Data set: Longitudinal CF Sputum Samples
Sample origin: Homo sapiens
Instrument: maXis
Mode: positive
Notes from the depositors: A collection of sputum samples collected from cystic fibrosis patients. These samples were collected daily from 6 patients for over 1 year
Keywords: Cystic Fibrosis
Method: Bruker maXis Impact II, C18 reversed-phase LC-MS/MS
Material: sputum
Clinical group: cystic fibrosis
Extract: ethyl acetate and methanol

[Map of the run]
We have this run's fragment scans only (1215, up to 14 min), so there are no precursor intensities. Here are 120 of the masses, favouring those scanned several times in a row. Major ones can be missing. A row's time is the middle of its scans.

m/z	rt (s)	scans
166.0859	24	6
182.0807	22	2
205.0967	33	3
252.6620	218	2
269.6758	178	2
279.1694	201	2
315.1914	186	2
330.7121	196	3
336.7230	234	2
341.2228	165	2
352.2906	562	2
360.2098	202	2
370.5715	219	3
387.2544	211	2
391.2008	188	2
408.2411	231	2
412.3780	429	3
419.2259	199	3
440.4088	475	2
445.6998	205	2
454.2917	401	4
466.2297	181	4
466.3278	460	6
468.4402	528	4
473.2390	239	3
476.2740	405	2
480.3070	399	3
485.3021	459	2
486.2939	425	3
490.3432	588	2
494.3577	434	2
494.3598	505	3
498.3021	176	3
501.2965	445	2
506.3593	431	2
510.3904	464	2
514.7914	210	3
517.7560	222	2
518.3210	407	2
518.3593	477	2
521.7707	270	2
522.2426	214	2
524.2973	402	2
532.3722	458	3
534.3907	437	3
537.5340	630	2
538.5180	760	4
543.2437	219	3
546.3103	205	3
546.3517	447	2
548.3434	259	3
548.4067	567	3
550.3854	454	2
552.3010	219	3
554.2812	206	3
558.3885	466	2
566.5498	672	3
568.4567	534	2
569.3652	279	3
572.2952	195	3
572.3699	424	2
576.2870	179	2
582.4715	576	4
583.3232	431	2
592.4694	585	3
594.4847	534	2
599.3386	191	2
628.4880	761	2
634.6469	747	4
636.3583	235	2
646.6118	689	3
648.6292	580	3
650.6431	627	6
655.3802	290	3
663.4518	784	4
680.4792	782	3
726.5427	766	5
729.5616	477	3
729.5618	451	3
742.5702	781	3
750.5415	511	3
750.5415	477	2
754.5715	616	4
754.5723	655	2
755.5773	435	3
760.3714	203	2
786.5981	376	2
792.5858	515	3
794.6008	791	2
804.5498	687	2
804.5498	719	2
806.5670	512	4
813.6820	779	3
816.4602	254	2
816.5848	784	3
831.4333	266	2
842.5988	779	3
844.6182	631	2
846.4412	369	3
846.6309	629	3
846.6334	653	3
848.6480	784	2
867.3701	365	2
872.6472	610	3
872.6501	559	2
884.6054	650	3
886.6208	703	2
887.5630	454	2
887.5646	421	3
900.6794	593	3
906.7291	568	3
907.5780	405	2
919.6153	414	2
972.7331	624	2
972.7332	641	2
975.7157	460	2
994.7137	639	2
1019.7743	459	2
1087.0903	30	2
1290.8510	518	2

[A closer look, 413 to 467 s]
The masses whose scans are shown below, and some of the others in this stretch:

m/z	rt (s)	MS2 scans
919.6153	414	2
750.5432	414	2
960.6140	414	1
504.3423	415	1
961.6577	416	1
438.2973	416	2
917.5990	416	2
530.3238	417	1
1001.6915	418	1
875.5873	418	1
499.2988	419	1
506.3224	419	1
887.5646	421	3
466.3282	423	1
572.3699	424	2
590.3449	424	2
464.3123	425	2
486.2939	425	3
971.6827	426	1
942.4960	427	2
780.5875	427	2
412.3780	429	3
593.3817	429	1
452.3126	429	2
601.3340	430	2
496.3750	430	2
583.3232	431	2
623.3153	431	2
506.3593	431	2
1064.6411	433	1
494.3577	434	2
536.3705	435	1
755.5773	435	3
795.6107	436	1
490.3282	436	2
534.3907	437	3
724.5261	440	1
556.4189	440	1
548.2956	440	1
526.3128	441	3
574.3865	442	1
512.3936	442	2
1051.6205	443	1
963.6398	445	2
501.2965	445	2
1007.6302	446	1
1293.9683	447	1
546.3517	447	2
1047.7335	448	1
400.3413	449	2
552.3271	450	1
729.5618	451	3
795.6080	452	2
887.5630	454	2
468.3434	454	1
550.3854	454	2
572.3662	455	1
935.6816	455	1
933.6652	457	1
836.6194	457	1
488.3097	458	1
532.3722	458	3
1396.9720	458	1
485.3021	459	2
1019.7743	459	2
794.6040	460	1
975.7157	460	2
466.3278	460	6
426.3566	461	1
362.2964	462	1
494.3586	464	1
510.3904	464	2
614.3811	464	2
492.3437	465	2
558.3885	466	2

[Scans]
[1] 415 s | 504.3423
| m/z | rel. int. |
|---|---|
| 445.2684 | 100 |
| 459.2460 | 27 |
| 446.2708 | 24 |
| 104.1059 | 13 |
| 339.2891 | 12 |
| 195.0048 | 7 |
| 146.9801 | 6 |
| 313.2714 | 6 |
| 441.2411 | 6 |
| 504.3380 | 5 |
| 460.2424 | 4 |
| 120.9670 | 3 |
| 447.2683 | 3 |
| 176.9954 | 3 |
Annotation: Ion formula probably C24H52NNaO6P+.
Peak formulas, by exact mass: 104.1059 C5H14NO+ | 339.2891 C21H39O3+ | 445.2684 C21H43NaO6P+ (loss of C3H9N) | 504.3380 precursor

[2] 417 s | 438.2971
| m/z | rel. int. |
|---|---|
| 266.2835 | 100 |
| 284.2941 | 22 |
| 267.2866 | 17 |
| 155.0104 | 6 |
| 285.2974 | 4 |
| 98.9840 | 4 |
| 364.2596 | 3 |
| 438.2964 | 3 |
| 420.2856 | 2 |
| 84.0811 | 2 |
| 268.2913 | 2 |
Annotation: C21H44NO6P, seen as [M+H]+: LPE O-16:1. Belongs to ether lysophosphatidylethanolamine.
Peak formulas, by exact mass: 84.0811 C5H10N+ | 98.9840 H4O4P+ | 155.0104 C3H8O5P+ | 266.2835 C18H36N+ | 284.2941 C18H38NO+ | 364.2596 C18H39NO4P+ (loss of C3H6O2) | 420.2856 C21H43NO5P+ (loss of H2O) | 438.2964 precursor

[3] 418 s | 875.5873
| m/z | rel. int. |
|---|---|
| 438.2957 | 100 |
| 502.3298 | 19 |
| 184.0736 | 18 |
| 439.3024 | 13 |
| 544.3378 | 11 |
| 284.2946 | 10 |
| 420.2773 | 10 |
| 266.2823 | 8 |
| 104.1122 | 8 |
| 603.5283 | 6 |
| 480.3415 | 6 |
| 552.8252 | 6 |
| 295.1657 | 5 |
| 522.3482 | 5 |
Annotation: Comes out with scan 2, and together they fit one molecule, C21H44NO6P, as [M+H]+ there and [2M+H]+ here. So this ion is probably C42H89N2O12P2+.
Peak formulas, by exact mass: 284.2946 C18H38NO+ | 295.1657 C13H28O5P+ | 420.2773 C21H44NO3P2+ | 438.2957 C21H45NO6P+ | 603.5283 C34H71N2O6+

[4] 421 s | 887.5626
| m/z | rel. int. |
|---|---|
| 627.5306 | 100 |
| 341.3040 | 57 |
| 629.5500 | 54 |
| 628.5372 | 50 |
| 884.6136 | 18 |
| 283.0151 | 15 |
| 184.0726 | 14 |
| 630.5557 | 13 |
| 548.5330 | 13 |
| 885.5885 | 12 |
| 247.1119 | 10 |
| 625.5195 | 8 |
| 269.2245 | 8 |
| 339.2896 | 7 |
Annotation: Ion formula probably C47H84O13P+.

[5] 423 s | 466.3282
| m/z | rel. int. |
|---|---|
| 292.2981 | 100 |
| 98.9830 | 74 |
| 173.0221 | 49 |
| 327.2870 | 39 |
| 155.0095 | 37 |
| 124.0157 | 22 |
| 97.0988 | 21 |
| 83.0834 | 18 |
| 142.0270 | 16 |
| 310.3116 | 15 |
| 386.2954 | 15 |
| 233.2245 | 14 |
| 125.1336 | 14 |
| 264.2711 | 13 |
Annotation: Ion formula probably C23H49NO6P+.

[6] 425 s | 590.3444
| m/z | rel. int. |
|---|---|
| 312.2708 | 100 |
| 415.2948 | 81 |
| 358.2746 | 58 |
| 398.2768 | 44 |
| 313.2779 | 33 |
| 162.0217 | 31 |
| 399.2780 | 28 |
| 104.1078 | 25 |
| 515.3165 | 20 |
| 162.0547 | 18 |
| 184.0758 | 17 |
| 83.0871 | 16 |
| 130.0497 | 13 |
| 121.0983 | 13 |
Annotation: Likely formula C28H51N3O8S ([M+H]+, ion C28H52N3O8S+). A better scan would help confirm this.
Peak formulas, by exact mass: 130.0497 C5H8NO3+ | 162.0217 C5H8NO3S+ | 162.0547 C9H8NO2+ | 312.2708 C19H38NS+ | 358.2746 C23H36NO2+ | 398.2768 C21H38N2O5+• | 415.2948 C25H39N2O3+

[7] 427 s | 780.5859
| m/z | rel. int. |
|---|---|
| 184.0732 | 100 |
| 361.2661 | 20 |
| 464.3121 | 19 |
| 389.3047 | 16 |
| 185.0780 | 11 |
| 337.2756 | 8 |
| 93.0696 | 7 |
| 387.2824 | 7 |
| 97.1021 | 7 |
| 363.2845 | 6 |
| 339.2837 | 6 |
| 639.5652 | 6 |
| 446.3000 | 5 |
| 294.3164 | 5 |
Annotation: Ion formula probably C45H83NO7P+. Class: Glycerophospholipids. A better scan would help confirm this.
Peak formulas, by exact mass: 93.0696 C7H9+ | 389.3047 C25H41O3+ | 464.3121 C23H47NO6P+

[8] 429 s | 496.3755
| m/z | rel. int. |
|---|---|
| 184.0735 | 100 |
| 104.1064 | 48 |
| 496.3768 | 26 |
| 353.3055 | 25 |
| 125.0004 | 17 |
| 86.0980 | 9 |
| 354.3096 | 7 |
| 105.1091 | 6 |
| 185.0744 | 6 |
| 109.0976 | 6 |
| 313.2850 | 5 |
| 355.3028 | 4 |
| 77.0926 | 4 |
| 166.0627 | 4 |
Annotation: Likely formula C25H54NO6P ([M+H]+, ion C25H55NO6P+). Class: Glycerophospholipids. A better scan would help confirm this.
Peak formulas, by exact mass: 104.1064 C5H14NO+ | 125.0004 C2H6O4P+ | 353.3055 C22H41O3+ | 496.3768 precursor

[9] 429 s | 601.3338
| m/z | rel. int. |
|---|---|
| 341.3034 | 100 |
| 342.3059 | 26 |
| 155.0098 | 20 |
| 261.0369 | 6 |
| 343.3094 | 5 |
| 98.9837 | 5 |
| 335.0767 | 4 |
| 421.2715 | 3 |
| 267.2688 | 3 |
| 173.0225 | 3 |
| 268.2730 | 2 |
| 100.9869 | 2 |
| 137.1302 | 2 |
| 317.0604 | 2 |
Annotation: A weak lead: LPI 18:0, C27H53O12P, [M+H]+.
Peak formulas, by exact mass: 98.9837 H4O4P+ | 155.0098 C3H8O5P+ | 261.0369 C6H14O9P+ | 341.3034 C21H41O3+

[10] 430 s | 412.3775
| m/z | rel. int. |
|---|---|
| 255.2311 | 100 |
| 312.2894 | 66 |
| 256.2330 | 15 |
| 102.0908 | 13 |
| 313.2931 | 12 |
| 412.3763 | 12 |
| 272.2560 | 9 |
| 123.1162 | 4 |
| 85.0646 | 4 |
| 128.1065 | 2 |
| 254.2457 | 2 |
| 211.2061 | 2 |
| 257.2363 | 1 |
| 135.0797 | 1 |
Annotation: Likely formula C25H49NO3 ([M+H]+, ion C25H50NO3+). Class: Fatty Acyls.
Structure candidates for C25H49NO3 [M+H]+, most likely first: CCCCCCCCCCCCCC(=O)OCCN1C(C)(C)CC(O)CC1(C)C (in silico), p=20% | other, p=80%
Peak formulas, by exact mass: 102.0908 C5H12NO+ | 123.1162 C9H15+ | 255.2311 C16H31O2+ | 312.2894 C19H38NO2+ | 412.3763 precursor

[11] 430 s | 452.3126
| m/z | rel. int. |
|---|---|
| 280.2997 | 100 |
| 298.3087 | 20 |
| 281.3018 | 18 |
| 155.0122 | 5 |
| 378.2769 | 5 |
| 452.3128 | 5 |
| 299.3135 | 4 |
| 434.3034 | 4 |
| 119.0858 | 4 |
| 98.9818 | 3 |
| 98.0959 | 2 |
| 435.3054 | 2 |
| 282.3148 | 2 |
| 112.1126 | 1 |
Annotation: A weak lead: LPE O-17:1, C22H46NO6P, [M+H]+.
Peak formulas, by exact mass: 280.2997 C19H38N+ | 298.3087 C19H40NO+ | 378.2769 C19H41NO4P+ (loss of C3H6O2) | 452.3128 precursor

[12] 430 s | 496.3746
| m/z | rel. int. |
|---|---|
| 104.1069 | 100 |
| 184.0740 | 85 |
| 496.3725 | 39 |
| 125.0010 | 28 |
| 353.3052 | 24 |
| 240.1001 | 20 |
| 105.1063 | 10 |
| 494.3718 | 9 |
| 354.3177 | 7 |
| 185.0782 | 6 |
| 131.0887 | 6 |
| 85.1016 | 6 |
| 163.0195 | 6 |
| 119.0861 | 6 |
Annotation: The ion is C25H55NO6P+. A better scan would help confirm this.

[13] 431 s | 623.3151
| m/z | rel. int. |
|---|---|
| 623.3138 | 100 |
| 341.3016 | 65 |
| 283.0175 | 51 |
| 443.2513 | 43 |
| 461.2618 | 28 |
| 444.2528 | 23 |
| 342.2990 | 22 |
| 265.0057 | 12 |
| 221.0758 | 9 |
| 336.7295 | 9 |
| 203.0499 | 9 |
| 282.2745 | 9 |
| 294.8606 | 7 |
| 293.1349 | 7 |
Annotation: Elutes with scan 9, and the two masses fit one molecule, C27H53O12P, as [M+H]+ there and [M+Na]+ here. The ion is then C27H53NaO12P+.

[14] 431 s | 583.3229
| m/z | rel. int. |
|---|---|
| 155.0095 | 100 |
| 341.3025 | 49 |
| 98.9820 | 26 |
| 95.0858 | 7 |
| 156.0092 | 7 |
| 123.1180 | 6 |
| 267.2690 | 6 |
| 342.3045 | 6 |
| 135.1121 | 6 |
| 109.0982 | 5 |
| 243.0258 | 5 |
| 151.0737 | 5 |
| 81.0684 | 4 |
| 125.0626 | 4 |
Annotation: Elutes with scan 9, and the two masses fit one molecule, C27H53O12P, as [M+H]+ there and [M+H-H2O]+ here. So this ion is probably C27H52O11P+.
Peak formulas, by exact mass: 95.0858 C7H11+ | 155.0095 C3H8O5P+ | 243.0258 C6H12O8P+

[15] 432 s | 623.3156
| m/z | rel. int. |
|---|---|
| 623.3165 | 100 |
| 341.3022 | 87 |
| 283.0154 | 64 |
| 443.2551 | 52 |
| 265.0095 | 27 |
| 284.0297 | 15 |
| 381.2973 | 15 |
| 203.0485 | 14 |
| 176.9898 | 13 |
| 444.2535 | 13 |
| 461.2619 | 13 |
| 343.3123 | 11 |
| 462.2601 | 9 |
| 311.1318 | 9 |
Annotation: Elutes with scan 9, and together they fit one molecule, C27H53O12P, as [M+H]+ there and [M+Na]+ here. The ion is then C27H53NaO12P+.

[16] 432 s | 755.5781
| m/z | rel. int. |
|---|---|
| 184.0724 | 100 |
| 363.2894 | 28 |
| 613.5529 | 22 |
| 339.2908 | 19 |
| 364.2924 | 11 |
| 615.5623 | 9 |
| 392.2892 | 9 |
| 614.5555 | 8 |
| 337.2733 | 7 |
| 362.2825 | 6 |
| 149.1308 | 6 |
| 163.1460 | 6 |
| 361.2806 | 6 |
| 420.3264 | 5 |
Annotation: Ion formula probably C43H81NO7P+. What was isolated is the M+1 isotope of that ion.

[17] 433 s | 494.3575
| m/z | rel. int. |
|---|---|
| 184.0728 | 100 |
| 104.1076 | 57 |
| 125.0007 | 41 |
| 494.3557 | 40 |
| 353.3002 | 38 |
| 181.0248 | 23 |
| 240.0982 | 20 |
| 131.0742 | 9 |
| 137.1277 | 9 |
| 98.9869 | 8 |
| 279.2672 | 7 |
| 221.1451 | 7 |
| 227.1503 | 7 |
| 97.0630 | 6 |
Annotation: A weak lead: LPC O-17:1, C25H52NO6P, [M+H]+. A better scan would help confirm this.
Peak formulas, by exact mass: 104.1076 C5H14NO+ | 181.0248 C5H10O5P+ | 240.0982 C8H19NO5P+ | 279.2672 C19H35O+ | 494.3557 precursor

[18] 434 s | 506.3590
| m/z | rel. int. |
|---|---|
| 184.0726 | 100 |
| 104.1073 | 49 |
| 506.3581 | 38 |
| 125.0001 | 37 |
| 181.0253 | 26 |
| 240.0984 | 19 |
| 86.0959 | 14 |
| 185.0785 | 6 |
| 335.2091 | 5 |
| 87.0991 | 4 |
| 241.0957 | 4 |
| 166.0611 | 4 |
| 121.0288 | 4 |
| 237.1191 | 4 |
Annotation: Lipid LPC O-18:2 (C26H52NO6P, [M+H]+); chains and positions are not fixed.
Peak formulas, by exact mass: 86.0959 C5H12N+ | 104.1073 C5H14NO+ | 121.0288 C7H5O2+ | 125.0001 C2H6O4P+ | 181.0253 C5H10O5P+ | 240.0984 C8H19NO5P+ | 506.3581 precursor

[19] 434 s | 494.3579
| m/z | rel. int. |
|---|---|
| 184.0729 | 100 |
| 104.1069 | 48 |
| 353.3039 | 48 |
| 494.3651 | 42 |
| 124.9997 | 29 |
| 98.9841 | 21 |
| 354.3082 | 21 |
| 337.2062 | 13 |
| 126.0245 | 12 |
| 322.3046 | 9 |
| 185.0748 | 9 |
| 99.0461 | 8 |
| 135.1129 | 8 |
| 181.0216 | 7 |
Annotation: Ion formula probably C25H53NO6P+.
Peak formulas, by exact mass: 98.9841 H4O4P+ | 104.1069 C5H14NO+ | 124.9997 C2H6O4P+ | 353.3039 C22H41O3+ | 494.3651 precursor

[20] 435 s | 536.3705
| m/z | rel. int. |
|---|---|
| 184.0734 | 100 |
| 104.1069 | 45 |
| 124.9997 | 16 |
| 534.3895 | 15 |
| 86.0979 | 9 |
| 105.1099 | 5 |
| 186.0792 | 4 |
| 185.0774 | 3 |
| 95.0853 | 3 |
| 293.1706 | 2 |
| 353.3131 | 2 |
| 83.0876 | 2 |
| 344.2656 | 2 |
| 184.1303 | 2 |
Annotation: Level 3: LPC 19:1 | C27H54NO7P | [M+H]+. The chain is known only by its carbons and double bonds.
Peak formulas, by exact mass: 104.1069 C5H14NO+ | 124.9997 C2H6O4P+

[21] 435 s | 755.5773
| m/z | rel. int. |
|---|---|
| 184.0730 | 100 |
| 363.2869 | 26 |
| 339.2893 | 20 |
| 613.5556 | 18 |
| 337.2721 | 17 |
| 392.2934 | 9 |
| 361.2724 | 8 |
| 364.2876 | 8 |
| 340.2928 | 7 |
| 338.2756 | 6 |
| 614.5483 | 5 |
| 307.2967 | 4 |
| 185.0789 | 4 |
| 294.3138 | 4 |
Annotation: A weak lead: PE O-38:4, C43H80NO7P, [M+H]+. What was isolated is the M+1 isotope of that ion.

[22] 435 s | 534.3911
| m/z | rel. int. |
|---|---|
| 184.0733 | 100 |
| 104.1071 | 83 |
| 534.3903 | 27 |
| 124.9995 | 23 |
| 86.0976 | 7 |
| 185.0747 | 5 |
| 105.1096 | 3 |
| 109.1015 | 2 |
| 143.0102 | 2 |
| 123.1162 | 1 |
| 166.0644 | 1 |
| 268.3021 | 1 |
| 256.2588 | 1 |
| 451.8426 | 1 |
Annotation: Likely formula C28H56NO6P ([M+H]+, ion C28H57NO6P+). Class: Glycerophospholipids.
Peak formulas, by exact mass: 104.1071 C5H14NO+ | 124.9995 C2H6O4P+ | 534.3903 precursor

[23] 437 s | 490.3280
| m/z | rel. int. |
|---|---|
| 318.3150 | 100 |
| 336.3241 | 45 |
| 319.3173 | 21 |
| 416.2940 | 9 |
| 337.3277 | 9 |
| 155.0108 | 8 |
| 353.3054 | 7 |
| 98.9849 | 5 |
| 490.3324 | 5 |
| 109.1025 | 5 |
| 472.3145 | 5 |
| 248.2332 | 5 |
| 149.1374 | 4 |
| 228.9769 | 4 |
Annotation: Likely formula C25H48NO6P ([M+H]+, ion C25H49NO6P+). Class: Glycerophospholipids.
Structure candidates for C25H48NO6P [M+H]+, most likely first: CCC=CCC=CCC=CCCCCCCCCCCNCCOP(=O)(O)OCC(O)CO (in silico), p=6% | CCCCCCCCC=CCCCCCCCCC#COCC(O)COP(=O)(O)OCCN, p=4% | other, p=90%
Peak formulas, by exact mass: 98.9849 H4O4P+ | 155.0108 C3H8O5P+ | 318.3150 C22H40N+ | 336.3241 C22H42NO+ | 353.3054 C22H41O3+ | 490.3324 precursor

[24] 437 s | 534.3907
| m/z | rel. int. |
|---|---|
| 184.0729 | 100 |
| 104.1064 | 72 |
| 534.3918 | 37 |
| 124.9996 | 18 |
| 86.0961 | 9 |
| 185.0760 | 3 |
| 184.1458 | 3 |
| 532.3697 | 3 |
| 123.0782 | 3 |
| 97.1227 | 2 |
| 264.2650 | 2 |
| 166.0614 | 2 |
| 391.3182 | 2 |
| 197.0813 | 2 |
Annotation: Likely formula C28H56NO6P ([M+H]+, ion C28H57NO6P+). Class: Glycerophospholipids.
Peak formulas, by exact mass: 86.0961 C5H12N+ | 104.1064 C5H14NO+ | 124.9996 C2H6O4P+ | 534.3918 precursor

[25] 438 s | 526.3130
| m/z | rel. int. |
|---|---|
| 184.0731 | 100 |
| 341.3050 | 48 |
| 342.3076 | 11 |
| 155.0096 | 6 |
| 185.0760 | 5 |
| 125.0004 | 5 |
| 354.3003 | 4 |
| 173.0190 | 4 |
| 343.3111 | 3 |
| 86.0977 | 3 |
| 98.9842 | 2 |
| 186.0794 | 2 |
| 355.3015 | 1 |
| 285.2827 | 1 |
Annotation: A weak lead: LPS 18:0, C24H48NO9P, [M+H]+.
Peak formulas, by exact mass: 125.0004 C2H6O4P+ | 155.0096 C3H8O5P+ | 341.3050 C21H41O3+

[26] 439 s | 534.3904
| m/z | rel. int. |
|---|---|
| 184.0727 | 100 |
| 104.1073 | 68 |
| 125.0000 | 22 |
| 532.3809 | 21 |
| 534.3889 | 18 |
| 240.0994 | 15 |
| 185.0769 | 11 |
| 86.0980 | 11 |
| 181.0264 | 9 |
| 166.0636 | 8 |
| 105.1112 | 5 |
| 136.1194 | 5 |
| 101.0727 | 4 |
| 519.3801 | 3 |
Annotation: Likely formula C28H56NO6P ([M+H]+, ion C28H57NO6P+). Class: Glycerophospholipids.
Peak formulas, by exact mass: 104.1073 C5H14NO+ | 125.0000 C2H6O4P+ | 181.0264 C5H10O5P+ | 240.0994 C8H19NO5P+ | 534.3889 precursor

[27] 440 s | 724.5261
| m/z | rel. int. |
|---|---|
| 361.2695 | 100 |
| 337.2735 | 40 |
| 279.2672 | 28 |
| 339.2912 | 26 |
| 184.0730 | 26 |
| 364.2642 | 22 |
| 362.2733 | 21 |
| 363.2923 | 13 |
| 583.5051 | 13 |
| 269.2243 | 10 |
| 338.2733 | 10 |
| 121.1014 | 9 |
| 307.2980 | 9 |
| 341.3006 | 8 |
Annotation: The ion is C41H75NO7P+. Class: Glycerophospholipids.
Peak formulas, by exact mass: 121.1014 C9H13+ | 279.2672 C19H35O+ | 307.2980 C21H39O+ | 337.2735 C21H37O3+ | 339.2912 C24H37N+• | 363.2923 C26H37N+• | 583.5051 C39H67O3+

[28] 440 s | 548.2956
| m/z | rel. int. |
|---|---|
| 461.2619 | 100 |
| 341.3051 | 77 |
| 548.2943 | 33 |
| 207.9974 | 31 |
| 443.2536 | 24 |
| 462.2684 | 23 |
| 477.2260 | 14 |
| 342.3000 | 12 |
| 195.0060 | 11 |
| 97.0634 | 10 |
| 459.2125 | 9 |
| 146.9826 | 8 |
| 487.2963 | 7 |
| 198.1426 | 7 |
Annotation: Elutes with scan 25, and together they fit one molecule, C24H48NO9P, as [M+H]+ there and [M+Na]+ here. Likely the lipid LPS 18:0 (C24H48NO9P, [M+Na]+).
Peak formulas, by exact mass: 207.9974 C3H8NNaO6P+ | 341.3051 C21H41O3+ | 342.3000 C20H40NO3+ | 459.2125 C20H37NaO8P+ (loss of C4H11NO) | 461.2619 C21H43NaO7P+ (loss of C3H5NO2) | 548.2943 precursor

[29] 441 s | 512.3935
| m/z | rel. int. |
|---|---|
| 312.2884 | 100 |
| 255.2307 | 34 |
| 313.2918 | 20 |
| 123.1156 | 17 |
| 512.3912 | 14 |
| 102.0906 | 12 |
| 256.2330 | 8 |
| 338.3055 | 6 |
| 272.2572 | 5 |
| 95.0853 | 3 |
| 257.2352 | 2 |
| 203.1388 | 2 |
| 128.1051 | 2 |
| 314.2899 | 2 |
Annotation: Ion formula probably C29H54NO6+. A better scan would help confirm this.
Peak formulas, by exact mass: 102.0906 C5H12NO+ | 123.1156 C9H15+ | 255.2307 C16H31O2+ | 272.2572 C16H34NO2+ | 312.2884 C19H38NO2+ | 338.3055 C21H40NO2+ | 512.3912 precursor

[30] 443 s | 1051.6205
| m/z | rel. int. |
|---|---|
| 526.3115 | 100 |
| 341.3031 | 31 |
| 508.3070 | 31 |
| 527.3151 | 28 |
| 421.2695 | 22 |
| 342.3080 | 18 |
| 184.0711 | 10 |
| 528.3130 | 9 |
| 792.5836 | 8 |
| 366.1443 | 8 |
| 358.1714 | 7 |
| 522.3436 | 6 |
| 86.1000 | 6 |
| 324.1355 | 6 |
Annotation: Elutes with scan 28, and the two masses fit one molecule, C24H48NO9P, as [M+Na]+ there and [2M+H]+ here. The ion is then C48H97N2O18P2+.

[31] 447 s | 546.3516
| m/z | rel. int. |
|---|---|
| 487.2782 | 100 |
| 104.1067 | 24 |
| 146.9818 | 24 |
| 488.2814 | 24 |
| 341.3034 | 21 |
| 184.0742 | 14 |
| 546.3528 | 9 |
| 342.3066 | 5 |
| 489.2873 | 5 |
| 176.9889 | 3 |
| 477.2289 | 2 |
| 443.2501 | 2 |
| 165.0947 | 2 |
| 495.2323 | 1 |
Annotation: C26H54NO7P, [M+Na]+: LPC 18:0 or an isomer (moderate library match). Belongs to lysophosphatidylcholine.
Peak formulas, by exact mass: 104.1067 C5H14NO+ | 146.9818 C2H5NaO4P+ | 341.3034 C21H41O3+ | 487.2782 C23H45NaO7P+ (loss of C3H9N) | 546.3528 precursor

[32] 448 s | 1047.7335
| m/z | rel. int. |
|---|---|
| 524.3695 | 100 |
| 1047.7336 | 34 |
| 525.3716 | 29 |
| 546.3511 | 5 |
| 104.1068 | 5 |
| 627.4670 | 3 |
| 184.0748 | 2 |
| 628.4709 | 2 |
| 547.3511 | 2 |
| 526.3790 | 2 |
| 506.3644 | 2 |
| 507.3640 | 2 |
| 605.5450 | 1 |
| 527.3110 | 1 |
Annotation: Comes out with scan 31, and together they fit one molecule, C26H54NO7P, as [M+Na]+ there and [2M+H]+ here. So this ion is probably C52H109N2O14P2+.

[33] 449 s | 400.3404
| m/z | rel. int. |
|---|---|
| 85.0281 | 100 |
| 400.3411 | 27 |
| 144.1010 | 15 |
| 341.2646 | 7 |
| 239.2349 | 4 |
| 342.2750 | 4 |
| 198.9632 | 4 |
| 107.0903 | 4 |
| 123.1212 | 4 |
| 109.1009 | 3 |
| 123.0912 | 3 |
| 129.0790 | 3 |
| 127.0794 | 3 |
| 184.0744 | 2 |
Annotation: The ion is C23H46NO4+. Class: Fatty Acyls. A better scan would help confirm this.
Peak formulas, by exact mass: 85.0281 C4H5O2+ | 144.1010 C7H14NO2+ | 400.3411 precursor

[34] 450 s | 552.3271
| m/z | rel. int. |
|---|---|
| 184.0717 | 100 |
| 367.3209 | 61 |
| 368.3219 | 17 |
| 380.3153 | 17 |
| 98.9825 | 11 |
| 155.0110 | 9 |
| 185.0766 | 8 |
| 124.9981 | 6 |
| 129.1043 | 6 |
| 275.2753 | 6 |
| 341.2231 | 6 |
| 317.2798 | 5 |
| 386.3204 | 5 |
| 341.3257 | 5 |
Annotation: Likely formula C26H50NO9P ([M+H]+, ion C26H51NO9P+). A better scan would help confirm this.
Structure candidates for C26H50NO9P [M+H]+, most likely first: CCCCCCCCC=CCCCCCCCC(=O)OCC(COCC)OP(=O)(O)OCC(N)C(=O)O, p=15% | other, p=85%
Peak formulas, by exact mass: 155.0110 C3H8O5P+ | 341.2231 C19H34O3P+ | 367.3209 C23H43O3+ | 380.3153 C23H42NO3+

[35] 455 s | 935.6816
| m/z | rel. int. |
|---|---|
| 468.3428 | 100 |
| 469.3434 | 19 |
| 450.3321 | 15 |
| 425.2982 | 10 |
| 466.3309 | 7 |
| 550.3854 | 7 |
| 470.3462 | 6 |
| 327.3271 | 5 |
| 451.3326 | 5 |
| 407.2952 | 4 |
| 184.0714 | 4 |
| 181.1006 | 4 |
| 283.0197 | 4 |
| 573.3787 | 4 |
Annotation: The ion is C46H101N2O12P2+. Class: Glycerophospholipids.
Peak formulas, by exact mass: 450.3321 C23H49NO5P+ | 466.3309 C30H44NO3+ | 468.3428 C23H51NO6P+

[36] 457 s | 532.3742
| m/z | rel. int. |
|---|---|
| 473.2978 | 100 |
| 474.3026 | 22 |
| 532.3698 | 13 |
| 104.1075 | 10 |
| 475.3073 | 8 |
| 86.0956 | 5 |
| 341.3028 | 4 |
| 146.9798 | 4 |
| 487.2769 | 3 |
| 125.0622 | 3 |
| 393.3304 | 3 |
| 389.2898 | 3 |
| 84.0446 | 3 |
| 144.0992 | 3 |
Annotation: Likely formula C26H56NO6P ([M+Na]+, ion C26H56NNaO6P+). Class: Glycerophospholipids.
Structure candidates for C26H56NO6P [M+Na]+, most likely first: CCCCCCCCCCCCCCCCCOCC(COP(=O)([O-])OCC[N+](C)(C)C)OC, p=7% | 1-O-Hexadecyl-2-O-ethyl-glycero-3-phosphocholine, CCCCCCCCCCCCCCCCOCC(COP(=O)([O-])OCC[N+](C)(C)C)OCC, p=4% | other, p=89%
Peak formulas, by exact mass: 86.0956 C5H12N+ | 104.1075 C5H14NO+ | 473.2978 C23H47NaO6P+ (loss of C3H9N) | 532.3698 precursor

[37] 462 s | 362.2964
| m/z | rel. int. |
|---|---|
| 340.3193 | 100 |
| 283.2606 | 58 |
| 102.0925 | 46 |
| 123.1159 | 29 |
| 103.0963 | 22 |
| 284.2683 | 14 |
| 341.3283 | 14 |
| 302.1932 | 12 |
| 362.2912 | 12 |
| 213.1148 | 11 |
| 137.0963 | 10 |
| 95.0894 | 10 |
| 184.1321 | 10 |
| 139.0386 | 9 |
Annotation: Fragments with one fitting formula: 139.0386 C7H7O3+, 137.0963 C9H13O+, 123.1159 C9H15+.

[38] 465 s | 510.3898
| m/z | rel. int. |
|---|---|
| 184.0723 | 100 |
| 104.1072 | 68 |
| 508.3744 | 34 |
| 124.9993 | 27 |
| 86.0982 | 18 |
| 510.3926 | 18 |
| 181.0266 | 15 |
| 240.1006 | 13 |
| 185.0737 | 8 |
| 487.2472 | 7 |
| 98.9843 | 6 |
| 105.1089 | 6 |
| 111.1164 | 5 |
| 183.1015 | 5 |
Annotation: The ion is C26H57NO6P+. Class: Glycerophospholipids.
Peak formulas, by exact mass: 98.9843 H4O4P+ | 104.1072 C5H14NO+ | 111.1164 C8H15+ | 124.9993 C2H6O4P+ | 181.0266 C5H10O5P+ | 183.1015 C10H15O3+ | 510.3926 precursor

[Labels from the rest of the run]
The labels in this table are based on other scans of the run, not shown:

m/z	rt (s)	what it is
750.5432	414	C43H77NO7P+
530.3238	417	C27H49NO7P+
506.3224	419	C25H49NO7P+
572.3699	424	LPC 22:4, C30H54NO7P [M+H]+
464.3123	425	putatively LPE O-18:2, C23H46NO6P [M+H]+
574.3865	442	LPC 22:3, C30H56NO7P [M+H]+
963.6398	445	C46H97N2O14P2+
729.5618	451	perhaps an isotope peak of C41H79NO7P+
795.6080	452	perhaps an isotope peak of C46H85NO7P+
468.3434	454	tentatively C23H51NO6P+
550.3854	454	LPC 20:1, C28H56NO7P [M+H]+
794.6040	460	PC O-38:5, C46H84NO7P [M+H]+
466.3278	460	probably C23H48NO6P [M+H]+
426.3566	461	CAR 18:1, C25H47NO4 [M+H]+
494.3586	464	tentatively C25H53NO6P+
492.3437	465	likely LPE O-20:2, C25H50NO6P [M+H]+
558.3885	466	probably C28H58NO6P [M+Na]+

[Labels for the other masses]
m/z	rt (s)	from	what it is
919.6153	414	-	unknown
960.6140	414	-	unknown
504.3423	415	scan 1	tentatively C24H52NNaO6P+
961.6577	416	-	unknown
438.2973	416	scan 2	putatively LPE O-16:1, C21H44NO6P [M+H]+
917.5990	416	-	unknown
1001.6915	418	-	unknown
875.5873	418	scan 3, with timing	probably [2M+H]+ of the molecule that gives 438.2973 (putatively LPE O-16:1)
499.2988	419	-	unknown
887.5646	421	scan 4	tentatively C47H84O13P+
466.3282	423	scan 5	tentatively C23H49NO6P+
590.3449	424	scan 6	probably C28H51N3O8S [M+H]+
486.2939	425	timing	probably [M+Na]+ of the molecule that gives 464.3123 (putatively LPE O-18:2)
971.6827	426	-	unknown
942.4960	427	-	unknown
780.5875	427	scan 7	tentatively C45H83NO7P+
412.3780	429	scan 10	probably C25H49NO3 [M+H]+
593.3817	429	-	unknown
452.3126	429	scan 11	tentatively LPE O-17:1, C22H46NO6P [M+H]+
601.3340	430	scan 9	tentatively LPI 18:0, C27H53O12P [M+H]+
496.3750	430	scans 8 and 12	probably C25H54NO6P [M+H]+
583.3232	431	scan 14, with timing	probably [M+H-H2O]+ of the molecule that gives 601.3340 (tentatively LPI 18:0)
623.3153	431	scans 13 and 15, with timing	probably [M+Na]+ of the molecule that gives 601.3340 (tentatively LPI 18:0)
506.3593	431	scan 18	LPC O-18:2, C26H52NO6P [M+H]+
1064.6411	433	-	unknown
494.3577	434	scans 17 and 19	tentatively LPC O-17:1, C25H52NO6P [M+H]+
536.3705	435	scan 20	LPC 19:1, C27H54NO7P [M+H]+
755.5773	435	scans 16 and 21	perhaps an isotope peak of C43H81NO7P+
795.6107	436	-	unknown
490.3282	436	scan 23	probably C25H48NO6P [M+H]+
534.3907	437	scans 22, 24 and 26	probably C28H56NO6P [M+H]+
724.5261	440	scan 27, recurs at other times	C41H75NO7P+ (perhaps background, or a peak's tail)
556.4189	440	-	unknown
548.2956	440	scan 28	likely LPS 18:0, C24H48NO9P [M+Na]+
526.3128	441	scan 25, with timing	probably [M+H]+ of the molecule that gives 548.2956 (likely LPS 18:0)
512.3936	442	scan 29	tentatively C29H54NO6+
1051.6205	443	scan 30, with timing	probably [2M+H]+ of the molecule that gives 548.2956 (likely LPS 18:0)
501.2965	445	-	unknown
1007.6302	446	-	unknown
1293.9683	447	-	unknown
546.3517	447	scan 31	tentatively LPC 18:0 or an isomer, C26H54NO7P [M+Na]+
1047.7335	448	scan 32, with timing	probably [2M+H]+ of the molecule that gives 546.3517 (tentatively LPC 18:0 or an isomer)
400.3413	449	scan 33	probably C23H46NO4+
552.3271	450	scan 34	probably C26H50NO9P [M+H]+
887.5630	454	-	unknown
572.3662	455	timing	probably [M+Na]+ of the molecule that gives 550.3854 (LPC 20:1)
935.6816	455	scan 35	C46H101N2O12P2+
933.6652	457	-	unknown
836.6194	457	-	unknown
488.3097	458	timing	probably [M+Na]+ of the molecule that gives 466.3278 (C23H48NO6P)
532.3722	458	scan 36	probably C26H56NO6P [M+Na]+
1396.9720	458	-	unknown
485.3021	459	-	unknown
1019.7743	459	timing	probably [2M+H]+ of the molecule that gives 532.3722 (C26H56NO6P)
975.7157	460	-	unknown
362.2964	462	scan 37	unknown
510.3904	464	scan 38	C26H57NO6P+
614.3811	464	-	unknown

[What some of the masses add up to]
- At 416 s, 2 masses probably come from one molecule, putatively LPE O-16:1 (C21H44NO6P): 438.2973 [M+H]+ and 875.5873 [2M+H]+.
- At 425 s, 2 masses probably come from one molecule, putatively LPE O-18:2 (C23H46NO6P): 464.3123 [M+H]+ and 486.2939 [M+Na]+.
- At 430 s, 3 masses probably come from one molecule, tentatively LPI 18:0 (C27H53O12P): 601.3340 [M+H]+, 623.3153 [M+Na]+ and 583.3232 [M+H-H2O]+.
- At 440 s, 3 masses probably come from one molecule, likely LPS 18:0 (C24H48NO9P): 548.2956 [M+Na]+, 526.3128 [M+H]+ and 1051.6205 [2M+H]+.
- At 447 s, 2 masses probably come from one molecule, tentatively LPC 18:0 or an isomer (C26H54NO7P): 546.3517 [M+Na]+ and 1047.7335 [2M+H]+.
- At 454 s, 2 masses probably come from one molecule, LPC 20:1 (C28H56NO7P): 550.3854 [M+H]+ and 572.3662 [M+Na]+.
- At 458 s, 2 masses probably come from one molecule, C26H56NO6P: 532.3722 [M+Na]+ and 1019.7743 [2M+H]+.
- At 460 s, 2 masses probably come from one molecule, C23H48NO6P: 466.3278 [M+H]+ and 488.3097 [M+Na]+.